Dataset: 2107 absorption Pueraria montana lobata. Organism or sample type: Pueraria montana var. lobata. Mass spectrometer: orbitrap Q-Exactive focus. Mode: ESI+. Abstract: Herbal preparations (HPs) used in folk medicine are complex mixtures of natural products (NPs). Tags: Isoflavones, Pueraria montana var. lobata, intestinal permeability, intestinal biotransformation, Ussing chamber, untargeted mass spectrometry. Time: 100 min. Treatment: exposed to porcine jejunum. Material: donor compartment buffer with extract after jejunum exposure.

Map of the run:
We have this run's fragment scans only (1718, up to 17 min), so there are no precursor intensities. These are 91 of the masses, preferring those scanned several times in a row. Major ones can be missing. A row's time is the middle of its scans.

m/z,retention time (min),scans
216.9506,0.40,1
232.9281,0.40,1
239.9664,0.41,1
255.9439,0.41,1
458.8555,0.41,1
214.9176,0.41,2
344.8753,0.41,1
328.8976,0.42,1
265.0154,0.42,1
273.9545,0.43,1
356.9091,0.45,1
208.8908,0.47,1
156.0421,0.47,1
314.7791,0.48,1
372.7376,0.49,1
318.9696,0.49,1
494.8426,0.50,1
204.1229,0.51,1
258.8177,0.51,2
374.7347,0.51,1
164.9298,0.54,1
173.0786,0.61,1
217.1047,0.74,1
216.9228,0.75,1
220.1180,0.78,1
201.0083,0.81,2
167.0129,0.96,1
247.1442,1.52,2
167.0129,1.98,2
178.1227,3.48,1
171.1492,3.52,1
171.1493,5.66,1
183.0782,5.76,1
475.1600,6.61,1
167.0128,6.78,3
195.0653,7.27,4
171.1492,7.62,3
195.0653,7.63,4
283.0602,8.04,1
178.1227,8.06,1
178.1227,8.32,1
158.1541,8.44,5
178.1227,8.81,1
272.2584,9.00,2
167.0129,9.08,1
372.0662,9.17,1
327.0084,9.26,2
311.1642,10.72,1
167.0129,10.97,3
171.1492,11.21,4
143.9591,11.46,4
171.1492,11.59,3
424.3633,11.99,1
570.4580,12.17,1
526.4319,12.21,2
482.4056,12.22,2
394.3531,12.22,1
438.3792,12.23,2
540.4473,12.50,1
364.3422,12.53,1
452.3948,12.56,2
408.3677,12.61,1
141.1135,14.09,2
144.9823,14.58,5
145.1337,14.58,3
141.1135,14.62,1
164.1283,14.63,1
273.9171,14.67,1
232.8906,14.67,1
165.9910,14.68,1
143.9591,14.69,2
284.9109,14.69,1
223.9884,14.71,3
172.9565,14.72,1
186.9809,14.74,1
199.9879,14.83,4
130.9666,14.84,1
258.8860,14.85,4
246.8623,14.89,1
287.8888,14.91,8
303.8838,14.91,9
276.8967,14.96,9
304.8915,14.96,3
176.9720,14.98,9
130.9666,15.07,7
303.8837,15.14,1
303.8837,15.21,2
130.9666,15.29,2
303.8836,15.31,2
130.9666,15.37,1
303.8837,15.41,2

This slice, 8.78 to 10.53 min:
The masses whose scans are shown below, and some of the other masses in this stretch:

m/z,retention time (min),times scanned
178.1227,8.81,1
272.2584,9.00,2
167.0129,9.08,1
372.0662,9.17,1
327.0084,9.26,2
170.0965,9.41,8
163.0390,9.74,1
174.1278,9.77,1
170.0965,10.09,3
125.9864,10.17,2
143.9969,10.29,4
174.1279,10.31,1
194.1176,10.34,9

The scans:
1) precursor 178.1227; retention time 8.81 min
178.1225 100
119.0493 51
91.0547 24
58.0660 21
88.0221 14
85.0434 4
Ion formula C11H16NO+; adduct and structure open.
Annotated peaks: 58.0660 C3H8N+; 91.0547 C7H7+ loss of C4H9NO; 119.0493 C8H7O+ loss of C3H9N; 178.1225 C11H16NO+ precursor
Candidates for C11H16NO [M]+, with the chance of each: (3-formylphenyl)methyl-trimethylazanium, C[N+](C)(C)Cc1cccc(C=O)c1, p=0.18; (2-formylphenyl)methyl-trimethylazanium, C[N+](C)(C)Cc1ccccc1C=O, p=0.18; trimethyl(phenacyl)azanium, C[N+](C)(C)CC(=O)c1ccccc1, p=0.16; (4-formylphenyl)methyl-trimethylazanium, C[N+](C)(C)Cc1ccc(C=O)cc1, p=0.04; none of these, p=0.44

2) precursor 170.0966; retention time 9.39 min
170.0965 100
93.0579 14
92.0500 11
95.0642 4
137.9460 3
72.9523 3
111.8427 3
Ion formula C12H12N+; adduct and structure open. Class: Benzene and substituted derivatives.
Annotated peaks: 92.0500 C6H6N+ loss of C6H6; 93.0579 C6H7N+•; 170.0965 C12H12N+ precursor

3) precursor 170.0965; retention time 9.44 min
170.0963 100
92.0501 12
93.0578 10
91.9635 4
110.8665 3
Ion formula C12H12N+; adduct and structure open. Class: Benzene and substituted derivatives.
Annotated peaks: 92.0501 C6H6N+ loss of C6H6; 93.0578 C6H7N+•; 170.0963 C12H12N+ precursor

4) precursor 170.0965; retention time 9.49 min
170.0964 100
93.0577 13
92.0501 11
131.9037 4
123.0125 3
Ion formula C12H12N+; adduct and structure open. Class: Benzene and substituted derivatives.
Annotated peaks: 92.0501 C6H6N+ loss of C6H6; 93.0577 C6H7N+•; 170.0964 C12H12N+ precursor

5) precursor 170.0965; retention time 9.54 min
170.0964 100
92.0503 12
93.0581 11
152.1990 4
Ion formula C12H12N+; adduct and structure open.
Annotated peaks: 92.0503 C6H6N+ loss of C6H6; 93.0581 C6H7N+•; 170.0964 C12H12N+ precursor

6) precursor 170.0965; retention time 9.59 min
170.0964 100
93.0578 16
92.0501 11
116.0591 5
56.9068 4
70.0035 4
Ion formula C12H12N+; adduct and structure open. Class: Benzene and substituted derivatives.
Annotated peaks: 92.0501 C6H6N+ loss of C6H6; 93.0578 C6H7N+•; 170.0964 C12H12N+ precursor

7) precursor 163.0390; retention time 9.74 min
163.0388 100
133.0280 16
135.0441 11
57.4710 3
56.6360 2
Ion formula C9H7O3+; adduct and structure open.
Annotated peaks: 133.0280 C8H5O2+ loss of CH2O; 135.0441 C8H7O2+ loss of CO; 163.0388 C9H7O3+ precursor

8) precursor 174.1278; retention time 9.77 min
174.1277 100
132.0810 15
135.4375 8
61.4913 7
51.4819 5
Ion formula C12H16N+; adduct and structure open. A better scan would help confirm this.

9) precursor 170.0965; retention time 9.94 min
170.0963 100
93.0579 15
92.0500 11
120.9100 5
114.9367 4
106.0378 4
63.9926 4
Ion formula C12H12N+; adduct and structure open. Class: Benzene and substituted derivatives.
Annotated peaks: 92.0500 C6H6N+ loss of C6H6; 93.0579 C6H7N+•; 170.0963 C12H12N+ precursor

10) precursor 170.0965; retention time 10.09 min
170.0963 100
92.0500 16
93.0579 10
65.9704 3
Ion formula C12H12N+; adduct and structure open.
Annotated peaks: 92.0500 C6H6N+ loss of C6H6; 93.0579 C6H7N+•; 170.0963 C12H12N+ precursor

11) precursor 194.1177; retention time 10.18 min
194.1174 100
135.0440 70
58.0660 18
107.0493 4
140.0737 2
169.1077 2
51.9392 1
[M]+ of C11H16NO2; best candidate, uncertain: (4-carboxyphenyl)methyl-trimethylazanium, C[N+](C)(C)Cc1ccc(C(=O)O)cc1.
Annotated peaks: 58.0660 C3H8N+; 107.0493 C7H7O+ loss of C4H9NO; 135.0440 C8H7O2+ loss of C3H9N; 194.1174 C11H16NO2+ precursor
Candidates for C11H16NO2 [M]+, with the chance of each: (4-carboxyphenyl)methyl-trimethylazanium, C[N+](C)(C)Cc1ccc(C(=O)O)cc1, p=0.58; (3-carboxyphenyl)methyl-trimethylazanium, C[N+](C)(C)Cc1cccc(C(=O)O)c1, p=0.06; none of these, p=0.36

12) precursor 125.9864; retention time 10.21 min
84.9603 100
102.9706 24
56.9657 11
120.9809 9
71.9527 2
Likely calcium adduct ion: CaC3H4NO2+.

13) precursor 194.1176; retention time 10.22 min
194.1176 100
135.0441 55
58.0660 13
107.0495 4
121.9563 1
[M]+ of C11H16NO2; best candidate, uncertain: (4-carboxyphenyl)methyl-trimethylazanium, C[N+](C)(C)Cc1ccc(C(=O)O)cc1.
Annotated peaks: 58.0660 C3H8N+; 107.0495 C7H7O+ loss of C4H9NO; 135.0441 C8H7O2+ loss of C3H9N; 194.1176 C11H16NO2+ precursor
Candidates for C11H16NO2 [M]+, with the chance of each: (4-carboxyphenyl)methyl-trimethylazanium, C[N+](C)(C)Cc1ccc(C(=O)O)cc1, p=0.58; (3-carboxyphenyl)methyl-trimethylazanium, C[N+](C)(C)Cc1cccc(C(=O)O)c1, p=0.06; none of these, p=0.36

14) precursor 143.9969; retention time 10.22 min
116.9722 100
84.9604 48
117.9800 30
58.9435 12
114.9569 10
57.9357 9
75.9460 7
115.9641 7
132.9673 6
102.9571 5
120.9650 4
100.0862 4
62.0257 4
Reads as inorganic or metal-containing ion.

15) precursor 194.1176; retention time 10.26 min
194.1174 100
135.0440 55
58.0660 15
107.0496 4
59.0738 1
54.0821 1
[M]+ of C11H16NO2; best candidate, uncertain: (4-carboxyphenyl)methyl-trimethylazanium, C[N+](C)(C)Cc1ccc(C(=O)O)cc1.
Annotated peaks: 58.0660 C3H8N+; 107.0496 C7H7O+ loss of C4H9NO; 135.0440 C8H7O2+ loss of C3H9N; 194.1174 C11H16NO2+ precursor
Candidates for C11H16NO2 [M]+, with the chance of each: (4-carboxyphenyl)methyl-trimethylazanium, C[N+](C)(C)Cc1ccc(C(=O)O)cc1, p=0.58; (3-carboxyphenyl)methyl-trimethylazanium, C[N+](C)(C)Cc1cccc(C(=O)O)c1, p=0.06; none of these, p=0.36

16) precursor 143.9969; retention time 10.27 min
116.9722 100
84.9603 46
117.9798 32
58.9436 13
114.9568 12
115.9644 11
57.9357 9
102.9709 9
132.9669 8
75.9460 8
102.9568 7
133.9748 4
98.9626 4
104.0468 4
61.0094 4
Reads as inorganic or metal-containing ion.

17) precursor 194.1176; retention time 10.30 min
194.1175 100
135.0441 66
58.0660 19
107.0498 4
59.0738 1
[M]+ of C11H16NO2; best candidate, uncertain: (4-carboxyphenyl)methyl-trimethylazanium, C[N+](C)(C)Cc1ccc(C(=O)O)cc1.
Annotated peaks: 58.0660 C3H8N+; 107.0498 C7H7O+ loss of C4H9NO; 135.0441 C8H7O2+ loss of C3H9N; 194.1175 C11H16NO2+ precursor
Candidates for C11H16NO2 [M]+, with the chance of each: (4-carboxyphenyl)methyl-trimethylazanium, C[N+](C)(C)Cc1ccc(C(=O)O)cc1, p=0.58; (3-carboxyphenyl)methyl-trimethylazanium, C[N+](C)(C)Cc1cccc(C(=O)O)c1, p=0.06; none of these, p=0.36

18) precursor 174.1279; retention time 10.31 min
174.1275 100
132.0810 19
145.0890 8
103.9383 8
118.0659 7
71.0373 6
C12H16N+; most likely C12H15N as [M+H]+. No structure assigned.
Annotated peaks: 118.0659 C8H8N+ loss of C4H8; 132.0810 C9H10N+ loss of C3H6; 145.0890 C10H11N+•; 174.1275 C12H16N+ precursor
Candidates for C12H15N [M+H]+, with the chance of each: 2,2,4-Trimethyl-1,2-dihydroquinoline, CC1=CC(C)(C)Nc2ccccc21, p=0.48; CC1Cc2cccc3c2N1C(C)C3, p=0.04; none of these, p=0.48

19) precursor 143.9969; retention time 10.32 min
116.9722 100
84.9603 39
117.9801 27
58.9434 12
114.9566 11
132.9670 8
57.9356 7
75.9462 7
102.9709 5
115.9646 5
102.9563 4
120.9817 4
Reads as inorganic or metal-containing ion.

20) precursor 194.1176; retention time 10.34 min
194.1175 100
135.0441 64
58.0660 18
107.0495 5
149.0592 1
[M]+ of C11H16NO2; best candidate, uncertain: (4-carboxyphenyl)methyl-trimethylazanium, C[N+](C)(C)Cc1ccc(C(=O)O)cc1.
Annotated peaks: 58.0660 C3H8N+; 107.0495 C7H7O+ loss of C4H9NO; 135.0441 C8H7O2+ loss of C3H9N; 194.1175 C11H16NO2+ precursor
Candidates for C11H16NO2 [M]+, with the chance of each: (4-carboxyphenyl)methyl-trimethylazanium, C[N+](C)(C)Cc1ccc(C(=O)O)cc1, p=0.58; (3-carboxyphenyl)methyl-trimethylazanium, C[N+](C)(C)Cc1cccc(C(=O)O)c1, p=0.06; none of these, p=0.36

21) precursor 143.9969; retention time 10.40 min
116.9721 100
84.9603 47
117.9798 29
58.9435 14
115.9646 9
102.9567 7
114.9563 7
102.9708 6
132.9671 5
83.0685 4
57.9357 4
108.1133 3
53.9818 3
Reads as inorganic or metal-containing ion.

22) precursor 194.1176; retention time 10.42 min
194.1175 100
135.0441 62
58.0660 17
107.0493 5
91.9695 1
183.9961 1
[M]+ of C11H16NO2; best candidate, uncertain: (4-carboxyphenyl)methyl-trimethylazanium, C[N+](C)(C)Cc1ccc(C(=O)O)cc1.
Annotated peaks: 58.0660 C3H8N+; 107.0493 C7H7O+ loss of C4H9NO; 135.0441 C8H7O2+ loss of C3H9N; 194.1175 C11H16NO2+ precursor
Candidates for C11H16NO2 [M]+, with the chance of each: (4-carboxyphenyl)methyl-trimethylazanium, C[N+](C)(C)Cc1ccc(C(=O)O)cc1, p=0.58; (3-carboxyphenyl)methyl-trimethylazanium, C[N+](C)(C)Cc1cccc(C(=O)O)c1, p=0.06; none of these, p=0.36

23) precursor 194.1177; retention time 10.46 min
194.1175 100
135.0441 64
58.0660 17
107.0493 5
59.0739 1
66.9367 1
[M]+ of C11H16NO2; best candidate, uncertain: (4-carboxyphenyl)methyl-trimethylazanium, C[N+](C)(C)Cc1ccc(C(=O)O)cc1.
Annotated peaks: 58.0660 C3H8N+; 107.0493 C7H7O+ loss of C4H9NO; 135.0441 C8H7O2+ loss of C3H9N; 194.1175 C11H16NO2+ precursor
Candidates for C11H16NO2 [M]+, with the chance of each: (4-carboxyphenyl)methyl-trimethylazanium, C[N+](C)(C)Cc1ccc(C(=O)O)cc1, p=0.58; (3-carboxyphenyl)methyl-trimethylazanium, C[N+](C)(C)Cc1cccc(C(=O)O)c1, p=0.06; none of these, p=0.36

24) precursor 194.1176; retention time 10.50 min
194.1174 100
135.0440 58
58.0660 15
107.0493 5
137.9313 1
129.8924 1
[M]+ of C11H16NO2; best candidate, uncertain: (4-carboxyphenyl)methyl-trimethylazanium, C[N+](C)(C)Cc1ccc(C(=O)O)cc1.
Annotated peaks: 58.0660 C3H8N+; 107.0493 C7H7O+ loss of C4H9NO; 135.0440 C8H7O2+ loss of C3H9N; 194.1174 C11H16NO2+ precursor
Candidates for C11H16NO2 [M]+, with the chance of each: (4-carboxyphenyl)methyl-trimethylazanium, C[N+](C)(C)Cc1ccc(C(=O)O)cc1, p=0.58; (3-carboxyphenyl)methyl-trimethylazanium, C[N+](C)(C)Cc1cccc(C(=O)O)c1, p=0.06; none of these, p=0.36

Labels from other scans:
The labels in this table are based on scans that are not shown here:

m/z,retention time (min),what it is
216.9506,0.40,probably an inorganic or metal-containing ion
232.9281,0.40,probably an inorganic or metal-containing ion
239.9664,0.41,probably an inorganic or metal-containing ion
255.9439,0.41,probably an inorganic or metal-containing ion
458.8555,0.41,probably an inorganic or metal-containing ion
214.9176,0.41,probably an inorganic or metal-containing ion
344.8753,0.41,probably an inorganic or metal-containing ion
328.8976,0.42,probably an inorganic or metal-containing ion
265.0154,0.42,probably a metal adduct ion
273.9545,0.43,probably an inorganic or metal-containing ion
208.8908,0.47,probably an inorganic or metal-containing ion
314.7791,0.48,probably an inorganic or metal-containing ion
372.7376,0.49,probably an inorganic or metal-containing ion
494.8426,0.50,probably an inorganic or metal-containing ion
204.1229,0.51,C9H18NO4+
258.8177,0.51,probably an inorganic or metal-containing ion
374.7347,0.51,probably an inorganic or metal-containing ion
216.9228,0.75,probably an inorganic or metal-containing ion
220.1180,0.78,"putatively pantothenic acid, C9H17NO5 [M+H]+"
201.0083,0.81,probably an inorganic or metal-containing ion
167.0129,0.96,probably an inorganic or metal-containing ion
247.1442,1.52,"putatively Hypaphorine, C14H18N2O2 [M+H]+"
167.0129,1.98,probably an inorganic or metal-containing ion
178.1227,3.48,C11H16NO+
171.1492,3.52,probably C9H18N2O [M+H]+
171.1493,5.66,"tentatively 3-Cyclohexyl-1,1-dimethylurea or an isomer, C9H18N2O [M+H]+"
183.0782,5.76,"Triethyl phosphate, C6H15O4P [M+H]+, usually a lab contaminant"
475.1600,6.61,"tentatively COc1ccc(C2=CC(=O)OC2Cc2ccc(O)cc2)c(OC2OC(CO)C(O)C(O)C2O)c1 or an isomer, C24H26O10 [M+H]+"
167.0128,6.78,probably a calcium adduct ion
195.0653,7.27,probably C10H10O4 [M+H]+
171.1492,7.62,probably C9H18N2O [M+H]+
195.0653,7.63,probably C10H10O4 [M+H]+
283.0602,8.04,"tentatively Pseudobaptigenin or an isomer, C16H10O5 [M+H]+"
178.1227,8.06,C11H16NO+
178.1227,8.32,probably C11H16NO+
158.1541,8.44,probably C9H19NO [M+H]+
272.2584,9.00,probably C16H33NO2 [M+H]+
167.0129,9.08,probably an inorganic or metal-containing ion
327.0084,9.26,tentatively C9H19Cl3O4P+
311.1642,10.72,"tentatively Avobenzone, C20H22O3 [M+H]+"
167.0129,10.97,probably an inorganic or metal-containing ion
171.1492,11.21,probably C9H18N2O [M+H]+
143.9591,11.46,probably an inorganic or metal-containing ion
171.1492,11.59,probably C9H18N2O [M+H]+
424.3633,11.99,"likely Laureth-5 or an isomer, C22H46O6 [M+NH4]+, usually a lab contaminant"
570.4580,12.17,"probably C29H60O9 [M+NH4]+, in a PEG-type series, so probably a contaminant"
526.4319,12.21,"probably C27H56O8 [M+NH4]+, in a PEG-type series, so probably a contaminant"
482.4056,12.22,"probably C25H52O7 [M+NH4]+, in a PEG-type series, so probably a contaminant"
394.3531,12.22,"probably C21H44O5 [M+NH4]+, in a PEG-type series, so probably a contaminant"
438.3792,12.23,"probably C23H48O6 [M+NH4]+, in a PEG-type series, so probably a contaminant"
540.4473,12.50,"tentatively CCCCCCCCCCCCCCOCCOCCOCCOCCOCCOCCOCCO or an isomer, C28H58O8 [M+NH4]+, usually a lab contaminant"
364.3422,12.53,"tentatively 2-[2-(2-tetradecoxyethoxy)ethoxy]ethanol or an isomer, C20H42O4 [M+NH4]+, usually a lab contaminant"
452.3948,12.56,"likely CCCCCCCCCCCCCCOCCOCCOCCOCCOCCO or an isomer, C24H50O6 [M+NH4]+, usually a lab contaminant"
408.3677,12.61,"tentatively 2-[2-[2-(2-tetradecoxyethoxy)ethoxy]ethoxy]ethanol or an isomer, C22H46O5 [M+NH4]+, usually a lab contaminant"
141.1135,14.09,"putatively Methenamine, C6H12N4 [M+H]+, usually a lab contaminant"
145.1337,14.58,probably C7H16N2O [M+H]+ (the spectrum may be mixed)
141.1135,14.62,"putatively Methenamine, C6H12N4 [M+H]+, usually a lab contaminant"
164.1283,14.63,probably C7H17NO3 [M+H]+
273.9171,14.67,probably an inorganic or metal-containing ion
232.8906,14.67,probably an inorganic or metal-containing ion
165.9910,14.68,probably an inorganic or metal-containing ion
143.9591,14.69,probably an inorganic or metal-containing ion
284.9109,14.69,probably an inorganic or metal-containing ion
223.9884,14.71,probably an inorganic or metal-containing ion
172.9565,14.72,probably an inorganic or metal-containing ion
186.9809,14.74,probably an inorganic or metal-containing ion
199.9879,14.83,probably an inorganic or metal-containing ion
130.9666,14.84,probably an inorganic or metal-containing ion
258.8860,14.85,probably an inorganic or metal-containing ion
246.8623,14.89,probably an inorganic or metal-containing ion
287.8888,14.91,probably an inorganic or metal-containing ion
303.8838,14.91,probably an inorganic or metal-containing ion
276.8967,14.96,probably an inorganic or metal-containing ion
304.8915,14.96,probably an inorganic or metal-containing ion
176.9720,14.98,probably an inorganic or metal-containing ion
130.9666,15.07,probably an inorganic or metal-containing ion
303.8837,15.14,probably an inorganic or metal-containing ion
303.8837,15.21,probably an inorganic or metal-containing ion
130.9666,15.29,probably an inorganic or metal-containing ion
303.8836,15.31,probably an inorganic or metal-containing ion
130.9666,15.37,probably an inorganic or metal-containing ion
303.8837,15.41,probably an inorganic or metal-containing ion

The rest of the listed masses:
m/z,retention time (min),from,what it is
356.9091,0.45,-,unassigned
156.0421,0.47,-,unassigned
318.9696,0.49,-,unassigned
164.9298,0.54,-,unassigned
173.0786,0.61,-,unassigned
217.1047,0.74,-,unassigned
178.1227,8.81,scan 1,C11H16NO+
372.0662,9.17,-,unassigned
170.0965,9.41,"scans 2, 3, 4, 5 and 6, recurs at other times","C12H12N+ (perhaps background, or a peak's tail)"
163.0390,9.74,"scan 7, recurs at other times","C9H7O3+ (perhaps background, or a peak's tail)"
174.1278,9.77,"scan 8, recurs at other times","probably C12H16N+ (perhaps background, or a peak's tail)"
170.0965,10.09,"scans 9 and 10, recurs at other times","C12H12N+ (perhaps background, or a peak's tail)"
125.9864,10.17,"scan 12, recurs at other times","probably a calcium adduct ion (perhaps background, or a peak's tail)"
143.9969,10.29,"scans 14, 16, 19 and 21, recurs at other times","probably an inorganic or metal-containing ion (perhaps background, or a peak's tail)"
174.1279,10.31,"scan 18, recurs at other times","probably C12H15N [M+H]+ (perhaps background, or a peak's tail)"
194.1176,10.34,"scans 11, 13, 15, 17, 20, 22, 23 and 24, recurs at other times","tentatively (4-carboxyphenyl)methyl-trimethylazanium, C11H16NO2 [M]+, usually a lab contaminant (perhaps background, or a peak's tail)"
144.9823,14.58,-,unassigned